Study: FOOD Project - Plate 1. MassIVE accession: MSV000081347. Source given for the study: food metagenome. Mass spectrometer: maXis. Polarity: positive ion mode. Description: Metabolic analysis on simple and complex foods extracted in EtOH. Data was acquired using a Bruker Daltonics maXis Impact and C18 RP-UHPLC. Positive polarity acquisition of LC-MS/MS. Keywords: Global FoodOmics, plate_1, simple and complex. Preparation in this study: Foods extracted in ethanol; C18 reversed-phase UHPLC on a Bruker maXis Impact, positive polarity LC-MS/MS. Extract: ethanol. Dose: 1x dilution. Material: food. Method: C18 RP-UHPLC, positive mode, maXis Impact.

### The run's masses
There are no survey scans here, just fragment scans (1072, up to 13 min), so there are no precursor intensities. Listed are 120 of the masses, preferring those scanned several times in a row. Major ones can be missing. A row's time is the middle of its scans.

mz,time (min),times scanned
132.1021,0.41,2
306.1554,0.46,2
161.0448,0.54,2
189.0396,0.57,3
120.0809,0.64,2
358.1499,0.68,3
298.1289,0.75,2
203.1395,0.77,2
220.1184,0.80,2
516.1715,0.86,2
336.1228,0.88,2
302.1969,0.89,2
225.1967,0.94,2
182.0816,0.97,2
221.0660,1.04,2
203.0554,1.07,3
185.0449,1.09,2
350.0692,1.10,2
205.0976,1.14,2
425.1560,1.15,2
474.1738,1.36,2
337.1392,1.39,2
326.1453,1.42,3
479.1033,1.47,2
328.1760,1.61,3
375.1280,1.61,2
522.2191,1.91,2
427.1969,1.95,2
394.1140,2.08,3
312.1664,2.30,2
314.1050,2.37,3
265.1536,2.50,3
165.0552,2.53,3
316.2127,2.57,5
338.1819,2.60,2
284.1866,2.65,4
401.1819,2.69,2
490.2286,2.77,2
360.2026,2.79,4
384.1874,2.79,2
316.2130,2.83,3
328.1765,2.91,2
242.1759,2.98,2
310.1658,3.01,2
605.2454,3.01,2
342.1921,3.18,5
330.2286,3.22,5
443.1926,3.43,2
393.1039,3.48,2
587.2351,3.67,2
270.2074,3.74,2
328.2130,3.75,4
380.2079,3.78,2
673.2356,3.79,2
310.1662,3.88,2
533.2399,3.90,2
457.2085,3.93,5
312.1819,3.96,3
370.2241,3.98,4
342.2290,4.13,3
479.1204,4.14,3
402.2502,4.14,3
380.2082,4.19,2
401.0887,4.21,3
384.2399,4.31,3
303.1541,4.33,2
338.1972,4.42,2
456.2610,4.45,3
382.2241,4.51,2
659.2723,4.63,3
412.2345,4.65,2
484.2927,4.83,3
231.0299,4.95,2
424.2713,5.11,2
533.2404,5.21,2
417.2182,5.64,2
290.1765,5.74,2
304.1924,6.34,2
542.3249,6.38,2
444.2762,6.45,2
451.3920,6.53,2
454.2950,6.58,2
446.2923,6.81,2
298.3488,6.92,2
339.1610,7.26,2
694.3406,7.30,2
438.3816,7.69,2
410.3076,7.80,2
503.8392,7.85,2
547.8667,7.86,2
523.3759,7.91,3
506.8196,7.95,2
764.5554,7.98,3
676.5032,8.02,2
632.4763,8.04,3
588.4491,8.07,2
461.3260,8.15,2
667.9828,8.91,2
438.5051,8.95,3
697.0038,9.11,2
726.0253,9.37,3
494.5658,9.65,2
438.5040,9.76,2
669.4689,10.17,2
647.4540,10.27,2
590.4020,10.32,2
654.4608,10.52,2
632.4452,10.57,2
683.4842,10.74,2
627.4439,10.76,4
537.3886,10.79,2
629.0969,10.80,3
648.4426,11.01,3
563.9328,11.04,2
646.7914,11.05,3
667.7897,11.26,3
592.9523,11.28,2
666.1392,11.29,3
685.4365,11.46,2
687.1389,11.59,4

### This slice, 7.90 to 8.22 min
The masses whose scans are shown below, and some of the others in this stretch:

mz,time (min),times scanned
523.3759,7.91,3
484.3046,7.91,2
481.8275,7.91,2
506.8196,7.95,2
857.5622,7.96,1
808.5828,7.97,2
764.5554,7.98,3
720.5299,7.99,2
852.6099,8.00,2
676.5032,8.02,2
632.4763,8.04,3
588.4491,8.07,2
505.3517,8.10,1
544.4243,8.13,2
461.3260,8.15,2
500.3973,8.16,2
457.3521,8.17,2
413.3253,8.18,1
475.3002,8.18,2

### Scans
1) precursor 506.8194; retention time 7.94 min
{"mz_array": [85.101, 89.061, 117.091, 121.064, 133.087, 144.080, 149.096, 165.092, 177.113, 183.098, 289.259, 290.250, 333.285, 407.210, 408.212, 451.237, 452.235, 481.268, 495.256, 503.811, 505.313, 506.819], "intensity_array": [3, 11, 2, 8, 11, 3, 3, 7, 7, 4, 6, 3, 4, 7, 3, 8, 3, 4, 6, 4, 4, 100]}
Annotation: Fragments with one fitting formula: 89.061 C4H9O2+, 85.101 C6H13+. Often a marker: 89.061 (polyethylene glycol unit); isomers are possible. Formula: undetermined. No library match.

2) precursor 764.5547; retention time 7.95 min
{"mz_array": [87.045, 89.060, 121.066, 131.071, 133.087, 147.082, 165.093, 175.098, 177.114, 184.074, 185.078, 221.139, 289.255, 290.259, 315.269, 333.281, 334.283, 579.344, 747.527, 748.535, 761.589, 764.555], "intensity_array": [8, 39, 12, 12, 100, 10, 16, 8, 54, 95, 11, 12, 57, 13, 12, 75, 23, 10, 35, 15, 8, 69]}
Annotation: Mass differences fit NH3 to 747.527. Fragments with one fitting formula: 165.093 C10H13O2+, 89.060 C4H9O2+, 87.045 C4H7O2+. Often a marker: 89.060 (polyethylene glycol unit); isomers are possible. Formula: undetermined. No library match.

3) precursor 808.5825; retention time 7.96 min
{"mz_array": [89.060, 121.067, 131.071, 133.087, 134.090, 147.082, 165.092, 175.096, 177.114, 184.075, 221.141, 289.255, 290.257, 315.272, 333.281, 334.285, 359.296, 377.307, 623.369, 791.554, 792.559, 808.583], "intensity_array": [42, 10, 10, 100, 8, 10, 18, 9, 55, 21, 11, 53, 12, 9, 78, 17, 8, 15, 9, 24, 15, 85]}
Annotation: Ion C42H82NO13+, likely [M+NH4]+ of C42H78O13; structure open. Confidence 0.91. Likely class: Benzene and substituted derivatives.
Fragment ions: 808.583 C42H82NO13+ (precursor); 791.554 C42H79O13+ loss of NH3; 623.369 C30H55O13+; 377.307 C24H41O3+; 359.296 C24H39O2+; 333.281 C22H37O2+; 289.255 C20H33O+; 221.141 C10H21O5+; 177.114 C8H17O4+; 175.096 C8H15O4+; 165.092 C10H13O2+; 147.082 C10H11O+; 133.087 C6H13O3+; 131.071 C6H11O3+; 89.060 C4H9O2+

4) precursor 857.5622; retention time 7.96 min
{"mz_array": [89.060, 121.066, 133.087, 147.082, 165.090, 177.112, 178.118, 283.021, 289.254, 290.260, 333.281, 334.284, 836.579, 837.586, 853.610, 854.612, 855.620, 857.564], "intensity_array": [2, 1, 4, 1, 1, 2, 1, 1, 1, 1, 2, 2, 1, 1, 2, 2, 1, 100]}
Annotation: Ion C44H82NaO14+, likely [M+Na]+ of C44H82O14; structure open. Another ion of the same compound would help confirm this. Confidence 0.72.
Fragment ions: 857.564 C44H82NaO14+ (precursor); 333.281 C22H37O2+; 289.254 C20H33O+; 177.112 C8H17O4+; 165.090 C8H14NaO2+; 147.082 C10H11O+; 133.087 C6H13O3+; 121.066 C8H9O+; 89.060 C4H9O2+

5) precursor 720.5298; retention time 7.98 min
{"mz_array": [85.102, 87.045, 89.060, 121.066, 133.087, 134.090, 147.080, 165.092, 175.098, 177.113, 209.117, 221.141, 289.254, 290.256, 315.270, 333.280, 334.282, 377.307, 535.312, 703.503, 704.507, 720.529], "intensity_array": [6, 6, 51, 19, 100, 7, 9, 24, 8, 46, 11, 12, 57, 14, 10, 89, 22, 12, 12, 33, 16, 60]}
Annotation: Ion C38H74NO11+, likely [M+NH4]+ of C38H70O11; structure open. Confidence 0.97.
Possible structures for C38H70O11 [M+NH4]+ (probability): 15% CCCCCCCCCCCCc1ccc(OCCOCCOCCOCCOCCOCCOCCOCCOCCOCCO)cc1 (in silico); 85% none of these
Fragment ions: 720.529 C38H74NO11+ (precursor); 703.503 C38H71O11+ loss of NH3; 535.312 C26H47O11+; 377.307 C24H41O3+; 333.280 C22H37O2+; 315.270 C22H35O+; 289.254 C20H33O+; 209.117 C12H17O3+; 175.098 C8H15O4+; 165.092 C10H13O2+; 147.080 C10H11O+; 121.066 C8H9O+; 87.045 C4H7O2+; 85.102 C6H13+

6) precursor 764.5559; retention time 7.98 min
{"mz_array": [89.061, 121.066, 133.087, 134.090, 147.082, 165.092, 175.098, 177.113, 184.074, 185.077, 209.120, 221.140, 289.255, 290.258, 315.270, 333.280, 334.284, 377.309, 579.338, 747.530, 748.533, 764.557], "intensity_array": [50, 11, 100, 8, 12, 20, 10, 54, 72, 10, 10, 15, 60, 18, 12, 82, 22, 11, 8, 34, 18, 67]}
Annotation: Mass differences fit NH3 to 747.530. Fragments with one fitting formula: 89.061 C4H9O2+. Often a marker: 89.061 (polyethylene glycol unit); isomers are possible. Formula: undetermined. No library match.

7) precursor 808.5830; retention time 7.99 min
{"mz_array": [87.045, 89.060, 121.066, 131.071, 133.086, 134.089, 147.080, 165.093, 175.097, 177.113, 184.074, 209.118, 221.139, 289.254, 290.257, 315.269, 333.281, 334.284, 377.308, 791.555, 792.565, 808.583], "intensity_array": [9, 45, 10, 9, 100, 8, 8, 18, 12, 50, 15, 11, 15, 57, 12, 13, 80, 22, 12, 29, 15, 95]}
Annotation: Ion C42H82NO13+, likely [M+NH4]+ of C42H78O13; structure open. Confidence 0.91. Likely class: Benzene and substituted derivatives.
Fragment ions: 808.583 C42H82NO13+ (precursor); 791.555 C42H79O13+ loss of NH3; 377.308 C24H41O3+; 333.281 C22H37O2+; 315.269 C22H35O+; 289.254 C20H33O+; 221.139 C10H21O5+; 209.118 C12H17O3+; 177.113 C8H17O4+; 175.097 C8H15O4+; 165.093 C10H13O2+; 147.080 C10H11O+; 133.086 C6H13O3+; 131.071 C6H11O3+; 121.066 C8H9O+; 89.060 C4H9O2+; 87.045 C4H7O2+

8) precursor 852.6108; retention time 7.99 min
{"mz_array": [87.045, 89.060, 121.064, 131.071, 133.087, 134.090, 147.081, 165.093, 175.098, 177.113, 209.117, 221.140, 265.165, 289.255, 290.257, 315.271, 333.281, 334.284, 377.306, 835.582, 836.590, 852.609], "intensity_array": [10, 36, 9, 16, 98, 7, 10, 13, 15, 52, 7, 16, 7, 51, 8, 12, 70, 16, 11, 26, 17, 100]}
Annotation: Appears at about the same time as scan 4, and together they fit one molecule, C44H82O14, as [M+Na]+ there and [M+NH4]+ here. That would make the ion C44H86NO14+.
Fragment ions: 852.609 C44H86NO14+ (precursor); 835.582 C44H83O14+ loss of NH3; 377.306 C24H41O3+; 333.281 C22H37O2+; 315.271 C22H35O+; 289.255 C20H33O+; 265.165 C12H25O6+; 221.140 C10H21O5+; 209.117 C12H17O3+; 177.113 C8H17O4+; 175.098 C8H15O4+; 165.093 C10H13O2+; 147.081 C10H11O+; 133.087 C6H13O3+; 131.071 C6H11O3+; 121.064 C8H9O+; 89.060 C4H9O2+; 87.045 C4H7O2+

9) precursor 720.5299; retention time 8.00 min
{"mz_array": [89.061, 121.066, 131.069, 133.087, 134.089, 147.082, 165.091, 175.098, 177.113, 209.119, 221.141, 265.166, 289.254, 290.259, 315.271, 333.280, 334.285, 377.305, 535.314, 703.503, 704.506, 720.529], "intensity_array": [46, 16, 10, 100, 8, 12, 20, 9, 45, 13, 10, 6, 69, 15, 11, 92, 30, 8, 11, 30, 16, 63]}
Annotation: Ion C38H74NO11+, likely [M+NH4]+ of C38H70O11; structure open. Confidence 0.97.
Possible structures for C38H70O11 [M+NH4]+ (probability): 15% CCCCCCCCCCCCc1ccc(OCCOCCOCCOCCOCCOCCOCCOCCOCCOCCO)cc1 (in silico); 85% none of these
Fragment ions: 720.529 C38H74NO11+ (precursor); 703.503 C38H71O11+ loss of NH3; 535.314 C26H47O11+; 377.305 C24H41O3+; 333.280 C22H37O2+; 315.271 C22H35O+; 289.254 C20H33O+; 265.166 C12H25O6+; 209.119 C12H17O3+; 175.098 C8H15O4+; 165.091 C10H13O2+; 121.066 C8H9O+

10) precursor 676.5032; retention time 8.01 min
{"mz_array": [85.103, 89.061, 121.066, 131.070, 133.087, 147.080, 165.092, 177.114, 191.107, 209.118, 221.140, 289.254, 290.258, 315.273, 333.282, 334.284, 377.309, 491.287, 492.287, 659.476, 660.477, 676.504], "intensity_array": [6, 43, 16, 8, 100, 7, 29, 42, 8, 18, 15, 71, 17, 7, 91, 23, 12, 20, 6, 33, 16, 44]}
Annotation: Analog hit: Nonoxynol-9 | CCCCCCCCCc1ccc(OCCOCCOCCOCCOCCOCCOCCOCCOCCO)cc1 | [M+NH4]+ | delta +42.0470 | +C3H6. So [M+NH4]+ of C36H66O10. Treat the relationship as a lead only.
Fragment ions: 676.504 C36H70NO10+ (precursor); 659.476 C36H67O10+ loss of NH3; 491.287 C24H43O10+; 333.282 C22H37O2+; 289.254 C20H33O+; 209.118 C12H17O3+; 191.107 C12H15O2+; 165.092 C10H13O2+; 147.080 C10H11O+; 131.070 C6H11O3+; 121.066 C8H9O+; 85.103 C6H13+

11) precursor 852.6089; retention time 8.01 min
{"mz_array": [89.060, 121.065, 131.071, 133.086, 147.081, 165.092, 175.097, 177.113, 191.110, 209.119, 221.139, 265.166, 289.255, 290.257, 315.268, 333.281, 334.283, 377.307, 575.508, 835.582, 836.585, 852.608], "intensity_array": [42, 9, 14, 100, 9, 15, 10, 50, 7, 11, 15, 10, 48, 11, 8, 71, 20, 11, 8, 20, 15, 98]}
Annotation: Comes out with scan 4, and together they fit one molecule, C44H82O14, as [M+Na]+ there and [M+NH4]+ here. That would make the ion C44H86NO14+.
Fragment ions: 852.608 C44H86NO14+ (precursor); 835.582 C44H83O14+ loss of NH3; 377.307 C24H41O3+; 333.281 C22H37O2+; 315.268 C22H35O+; 289.255 C20H33O+; 265.166 C12H25O6+; 221.139 C10H21O5+; 209.119 C12H17O3+; 177.113 C8H17O4+; 175.097 C8H15O4+; 165.092 C10H13O2+; 147.081 C10H11O+; 133.086 C6H13O3+; 131.071 C6H11O3+; 121.065 C8H9O+; 89.060 C4H9O2+

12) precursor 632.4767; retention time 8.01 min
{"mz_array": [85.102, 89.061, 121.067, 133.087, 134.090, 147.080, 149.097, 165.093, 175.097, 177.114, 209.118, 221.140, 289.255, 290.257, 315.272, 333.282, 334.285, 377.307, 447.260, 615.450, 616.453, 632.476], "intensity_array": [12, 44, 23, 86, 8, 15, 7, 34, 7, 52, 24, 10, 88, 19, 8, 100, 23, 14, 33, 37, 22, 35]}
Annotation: The ion is C34H66NO9+. Confidence 0.98.
Fragment ions: 632.476 C34H66NO9+ (precursor); 615.450 C34H63O9+ loss of NH3; 447.260 C22H39O9+; 333.282 C22H37O2+; 315.272 C22H35O+; 289.255 C20H33O+; 209.118 C12H17O3+; 175.097 C8H15O4+; 165.093 C10H13O2+; 149.097 C10H13O+; 147.080 C10H11O+; 85.102 C6H13+

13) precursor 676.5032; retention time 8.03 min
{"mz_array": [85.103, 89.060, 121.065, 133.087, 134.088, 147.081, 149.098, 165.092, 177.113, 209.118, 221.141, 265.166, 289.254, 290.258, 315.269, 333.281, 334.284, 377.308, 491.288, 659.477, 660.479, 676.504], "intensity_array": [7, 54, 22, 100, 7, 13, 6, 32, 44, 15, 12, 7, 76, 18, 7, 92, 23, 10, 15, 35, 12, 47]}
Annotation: Level 3: related to the [M+NH4]+ ion of Nonoxynol-9, CCCCCCCCCc1ccc(OCCOCCOCCOCCOCCOCCOCCOCCOCCO)cc1, with +C3H6 (+42.0470 Da). That gives C36H66O10 ([M+NH4]+). The scaffold is a hypothesis.
Fragment ions: 676.504 C36H70NO10+ (precursor); 659.477 C36H67O10+ loss of NH3; 491.288 C24H43O10+; 333.281 C22H37O2+; 315.269 C22H35O+; 289.254 C20H33O+; 209.118 C12H17O3+; 165.092 C10H13O2+; 149.098 C10H13O+; 147.081 C10H11O+; 121.065 C8H9O+

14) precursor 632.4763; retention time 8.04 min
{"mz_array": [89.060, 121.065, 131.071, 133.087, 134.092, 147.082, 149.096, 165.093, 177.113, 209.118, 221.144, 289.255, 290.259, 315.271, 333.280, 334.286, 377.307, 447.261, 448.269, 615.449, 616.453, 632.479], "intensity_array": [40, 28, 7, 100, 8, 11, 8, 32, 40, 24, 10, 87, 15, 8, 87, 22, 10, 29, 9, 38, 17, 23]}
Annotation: [M+NH4]+ of C34H62O9; a weak lead is CCCCCCCCc1ccc(OCCOCCOCCOCCOCCOCCOCCOCCOCCCC)cc1 or something close to it. Confidence 0.50.
Fragment ions: 632.479 C34H66NO9+ (precursor); 615.449 C34H63O9+ loss of NH3; 447.261 C22H39O9+; 333.280 C22H37O2+; 315.271 C22H35O+; 289.255 C20H33O+; 209.118 C12H17O3+; 165.093 C10H13O2+; 149.096 C10H13O+; 147.082 C10H11O+; 131.071 C6H11O3+; 121.065 C8H9O+

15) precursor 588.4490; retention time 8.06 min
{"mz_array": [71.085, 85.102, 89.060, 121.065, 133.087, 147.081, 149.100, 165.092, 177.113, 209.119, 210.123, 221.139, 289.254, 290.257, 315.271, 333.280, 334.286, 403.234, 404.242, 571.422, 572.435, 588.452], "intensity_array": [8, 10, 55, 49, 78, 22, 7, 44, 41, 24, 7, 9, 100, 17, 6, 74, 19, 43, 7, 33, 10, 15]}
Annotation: Ion C32H62NO8+, likely [M+NH4]+ of C32H58O8; structure open. Confidence 0.84.
Possible structures for C32H58O8 [M+NH4]+ (probability): 53% CCCCCCCCCCCCc1ccc(OCCOCCOCCOCCOCCOCCOCCO)cc1; 47% none of these
Fragment ions: 588.452 C32H62NO8+ (precursor); 571.422 C32H59O8+ loss of NH3; 403.234 C20H35O8+; 315.271 C22H35O+; 289.254 C20H33O+; 209.119 C12H17O3+; 165.092 C10H13O2+; 147.081 C10H11O+; 121.065 C8H9O+; 85.102 C6H13+; 71.085 C5H11+

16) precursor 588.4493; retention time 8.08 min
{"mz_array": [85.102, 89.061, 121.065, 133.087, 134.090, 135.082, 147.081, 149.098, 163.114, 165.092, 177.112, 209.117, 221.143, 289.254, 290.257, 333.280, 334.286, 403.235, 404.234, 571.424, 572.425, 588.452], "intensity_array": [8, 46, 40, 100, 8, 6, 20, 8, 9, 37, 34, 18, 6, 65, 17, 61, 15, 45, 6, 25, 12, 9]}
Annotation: Ion C32H62NO8+, likely [M+NH4]+ of C32H58O8; structure open. Confidence 0.84.
Possible structures for C32H58O8 [M+NH4]+ (probability): 53% CCCCCCCCCCCCc1ccc(OCCOCCOCCOCCOCCOCCOCCO)cc1; 47% none of these
Fragment ions: 588.452 C32H62NO8+ (precursor); 571.424 C32H59O8+ loss of NH3; 403.235 C20H35O8+; 289.254 C20H33O+; 209.117 C12H17O3+; 165.092 C10H13O2+; 163.114 C11H15O+; 147.081 C10H11O+; 121.065 C8H9O+; 85.102 C6H13+

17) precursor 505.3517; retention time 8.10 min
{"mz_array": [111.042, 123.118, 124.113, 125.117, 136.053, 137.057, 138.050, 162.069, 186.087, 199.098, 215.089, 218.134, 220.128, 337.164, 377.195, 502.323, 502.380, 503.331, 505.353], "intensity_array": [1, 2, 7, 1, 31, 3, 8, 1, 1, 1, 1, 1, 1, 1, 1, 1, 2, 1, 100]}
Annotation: Ion C28H50NaO6+, likely [M+Na]+ of C28H50O6; structure open. Another ion of the same compound would help confirm this. Confidence 0.77.
Fragment ions: 505.353 C28H50NaO6+ (precursor); 136.053 C8H8O2+•; 123.118 C9H15+

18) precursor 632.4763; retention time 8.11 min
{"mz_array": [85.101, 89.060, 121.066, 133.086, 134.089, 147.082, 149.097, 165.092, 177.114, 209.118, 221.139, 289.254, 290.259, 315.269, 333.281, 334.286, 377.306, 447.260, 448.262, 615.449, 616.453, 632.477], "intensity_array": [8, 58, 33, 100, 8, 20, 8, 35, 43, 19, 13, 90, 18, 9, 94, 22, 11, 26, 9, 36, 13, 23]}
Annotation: [M+NH4]+ of C34H62O9; a weak lead is CCCCCCCCc1ccc(OCCOCCOCCOCCOCCOCCOCCOCCOCCCC)cc1 or something close to it. Confidence 0.50.
Fragment ions: 632.477 C34H66NO9+ (precursor); 615.449 C34H63O9+ loss of NH3; 447.260 C22H39O9+; 333.281 C22H37O2+; 315.269 C22H35O+; 289.254 C20H33O+; 209.118 C12H17O3+; 165.092 C10H13O2+; 149.097 C10H13O+; 147.082 C10H11O+; 121.066 C8H9O+; 85.101 C6H13+

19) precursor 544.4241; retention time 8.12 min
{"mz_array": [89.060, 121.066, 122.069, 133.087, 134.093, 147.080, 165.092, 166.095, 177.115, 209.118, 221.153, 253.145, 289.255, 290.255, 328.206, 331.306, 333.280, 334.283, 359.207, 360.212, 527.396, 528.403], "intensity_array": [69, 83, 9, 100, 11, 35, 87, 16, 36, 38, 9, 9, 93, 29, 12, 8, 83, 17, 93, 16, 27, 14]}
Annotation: The ion is C30H58NO7+. Confidence 1.00. Likely class: Benzene and substituted derivatives.
Fragment ions: 527.396 C30H55O7+ loss of NH3; 359.207 C18H31O7+; 289.255 C20H33O+; 253.145 C14H21O4+; 221.153 C14H21O2+; 209.118 C12H17O3+; 165.092 C10H13O2+; 147.080 C10H11O+; 121.066 C8H9O+

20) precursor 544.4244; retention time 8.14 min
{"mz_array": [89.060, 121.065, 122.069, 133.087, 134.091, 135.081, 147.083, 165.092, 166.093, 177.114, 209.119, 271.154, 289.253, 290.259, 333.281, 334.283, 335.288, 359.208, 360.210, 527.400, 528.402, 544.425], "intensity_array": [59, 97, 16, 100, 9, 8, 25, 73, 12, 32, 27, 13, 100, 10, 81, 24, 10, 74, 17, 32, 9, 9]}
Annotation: Ion C30H58NO7+, likely [M+NH4]+ of C30H54O7; structure open. Confidence 0.95.
Possible structures for C30H54O7 [M+NH4]+ (probability): 16% CCCCCCCCCCCCc1ccc(OCCOCCOCCOCCOCCOCCO)cc1 (in silico); 84% none of these
Fragment ions: 544.425 C30H58NO7+ (precursor); 527.400 C30H55O7+ loss of NH3; 359.208 C18H31O7+; 289.253 C20H33O+; 271.154 C14H23O5+; 209.119 C12H17O3+; 165.092 C10H13O2+; 135.081 C9H11O+; 121.065 C8H9O+

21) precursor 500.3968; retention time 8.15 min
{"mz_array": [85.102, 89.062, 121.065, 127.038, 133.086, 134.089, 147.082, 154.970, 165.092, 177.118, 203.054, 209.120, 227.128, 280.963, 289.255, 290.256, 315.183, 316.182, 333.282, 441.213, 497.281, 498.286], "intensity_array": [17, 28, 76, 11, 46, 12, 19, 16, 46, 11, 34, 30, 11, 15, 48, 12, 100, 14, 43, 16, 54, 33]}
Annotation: Comes out with scan 17, and the two masses fit one molecule, C28H50O6, as [M+Na]+ there and [M+NH4]+ here. That would make the ion C28H54NO6+.

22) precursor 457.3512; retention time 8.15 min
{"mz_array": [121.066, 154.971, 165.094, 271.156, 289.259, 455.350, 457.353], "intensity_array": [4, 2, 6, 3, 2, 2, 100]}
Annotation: Ion formula probably C24H50NaO6+. Another ion of the same compound would help confirm this.

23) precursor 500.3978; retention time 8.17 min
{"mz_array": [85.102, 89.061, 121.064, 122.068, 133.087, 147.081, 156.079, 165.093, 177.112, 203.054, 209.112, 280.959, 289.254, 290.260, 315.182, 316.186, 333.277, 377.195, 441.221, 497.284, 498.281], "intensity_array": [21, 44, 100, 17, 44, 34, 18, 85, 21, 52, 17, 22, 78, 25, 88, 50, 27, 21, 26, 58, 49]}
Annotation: Appears at about the same time as scan 17, and together they fit one molecule, C28H50O6, as [M+Na]+ there and [M+NH4]+ here. The ion is then C28H54NO6+.

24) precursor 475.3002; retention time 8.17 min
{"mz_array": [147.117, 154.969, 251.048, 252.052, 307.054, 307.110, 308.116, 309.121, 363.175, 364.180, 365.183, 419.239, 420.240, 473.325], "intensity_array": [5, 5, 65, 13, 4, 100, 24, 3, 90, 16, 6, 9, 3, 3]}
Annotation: Ion C28H44O4P+, likely [M+H]+ of C28H43O4P; structure open. Confidence 0.90. Likely class: Organic phosphoric acids and derivatives.
Fragment ions: 419.239 C24H36O4P+ loss of C4H8; 363.175 C20H28O4P+; 307.110 C16H20O4P+; 251.048 C12H12O4P+; 147.117 C11H15+

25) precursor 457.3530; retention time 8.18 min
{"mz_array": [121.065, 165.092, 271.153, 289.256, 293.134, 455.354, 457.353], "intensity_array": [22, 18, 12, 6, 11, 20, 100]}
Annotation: Ion formula probably C26H49O6+.

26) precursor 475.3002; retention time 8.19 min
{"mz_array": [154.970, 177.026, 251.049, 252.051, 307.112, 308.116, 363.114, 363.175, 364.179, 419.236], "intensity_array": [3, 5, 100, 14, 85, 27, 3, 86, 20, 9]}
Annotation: Ion C28H44O4P+, likely [M+H]+ of C28H43O4P; structure open. Confidence 0.90. Likely class: Organic phosphoric acids and derivatives.
Fragment ions: 419.236 C24H36O4P+ loss of C4H8; 363.175 C20H28O4P+; 307.112 C16H20O4P+

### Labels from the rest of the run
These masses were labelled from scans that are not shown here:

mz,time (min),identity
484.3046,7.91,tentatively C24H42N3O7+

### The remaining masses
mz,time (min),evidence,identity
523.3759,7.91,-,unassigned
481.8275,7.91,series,"likely a PEG-type polymer or detergent, in a series with steps of C2H4O"
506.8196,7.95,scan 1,unassigned
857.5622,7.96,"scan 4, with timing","probably [M+Na]+ of the molecule that gives 852.6099 (C44H82O14), in a PEG-type series, so probably a contaminant"
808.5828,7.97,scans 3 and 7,"probably C42H78O13 [M+NH4]+, in a PEG-type series, so probably a contaminant"
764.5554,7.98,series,"likely a PEG-type polymer or detergent, in a series with steps of C2H4O"
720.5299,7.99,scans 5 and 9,"probably C38H70O11 [M+NH4]+, in a PEG-type series, so probably a contaminant"
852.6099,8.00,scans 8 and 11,"probably C44H82O14 [M+NH4]+, in a PEG-type series, so probably a contaminant"
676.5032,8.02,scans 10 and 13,"probably C36H66O10 [M+NH4]+, in a PEG-type series, so probably a contaminant"
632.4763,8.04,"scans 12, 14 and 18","tentatively CCCCCCCCc1ccc(OCCOCCOCCOCCOCCOCCOCCOCCOCCCC)cc1 or an isomer, C34H62O9 [M+NH4]+, usually a lab contaminant"
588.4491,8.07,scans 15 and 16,"probably C32H58O8 [M+NH4]+, in a PEG-type series, so probably a contaminant"
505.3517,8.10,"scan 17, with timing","probably [M+Na]+ of the molecule that gives 500.3973 (C28H50O6), in a PEG-type series, so probably a contaminant"
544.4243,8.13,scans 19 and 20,"probably C30H54O7 [M+NH4]+, in a PEG-type series, so probably a contaminant"
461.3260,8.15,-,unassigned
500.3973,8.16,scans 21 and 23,"probably C28H50O6 [M+NH4]+, in a PEG-type series, so probably a contaminant"
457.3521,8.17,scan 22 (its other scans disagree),tentatively C24H50NaO6+
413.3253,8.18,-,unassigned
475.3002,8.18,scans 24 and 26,probably C28H43O4P [M+H]+

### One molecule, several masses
- At 8.00 min, 2 masses probably come from one molecule, C44H82O14, in a PEG-type series, so probably a contaminant: 852.6099 [M+NH4]+ and 857.5622 [M+Na]+.
- At 8.16 min, 2 masses probably come from one molecule, C28H50O6, in a PEG-type series, so probably a contaminant: 500.3973 [M+NH4]+ and 505.3517 [M+Na]+.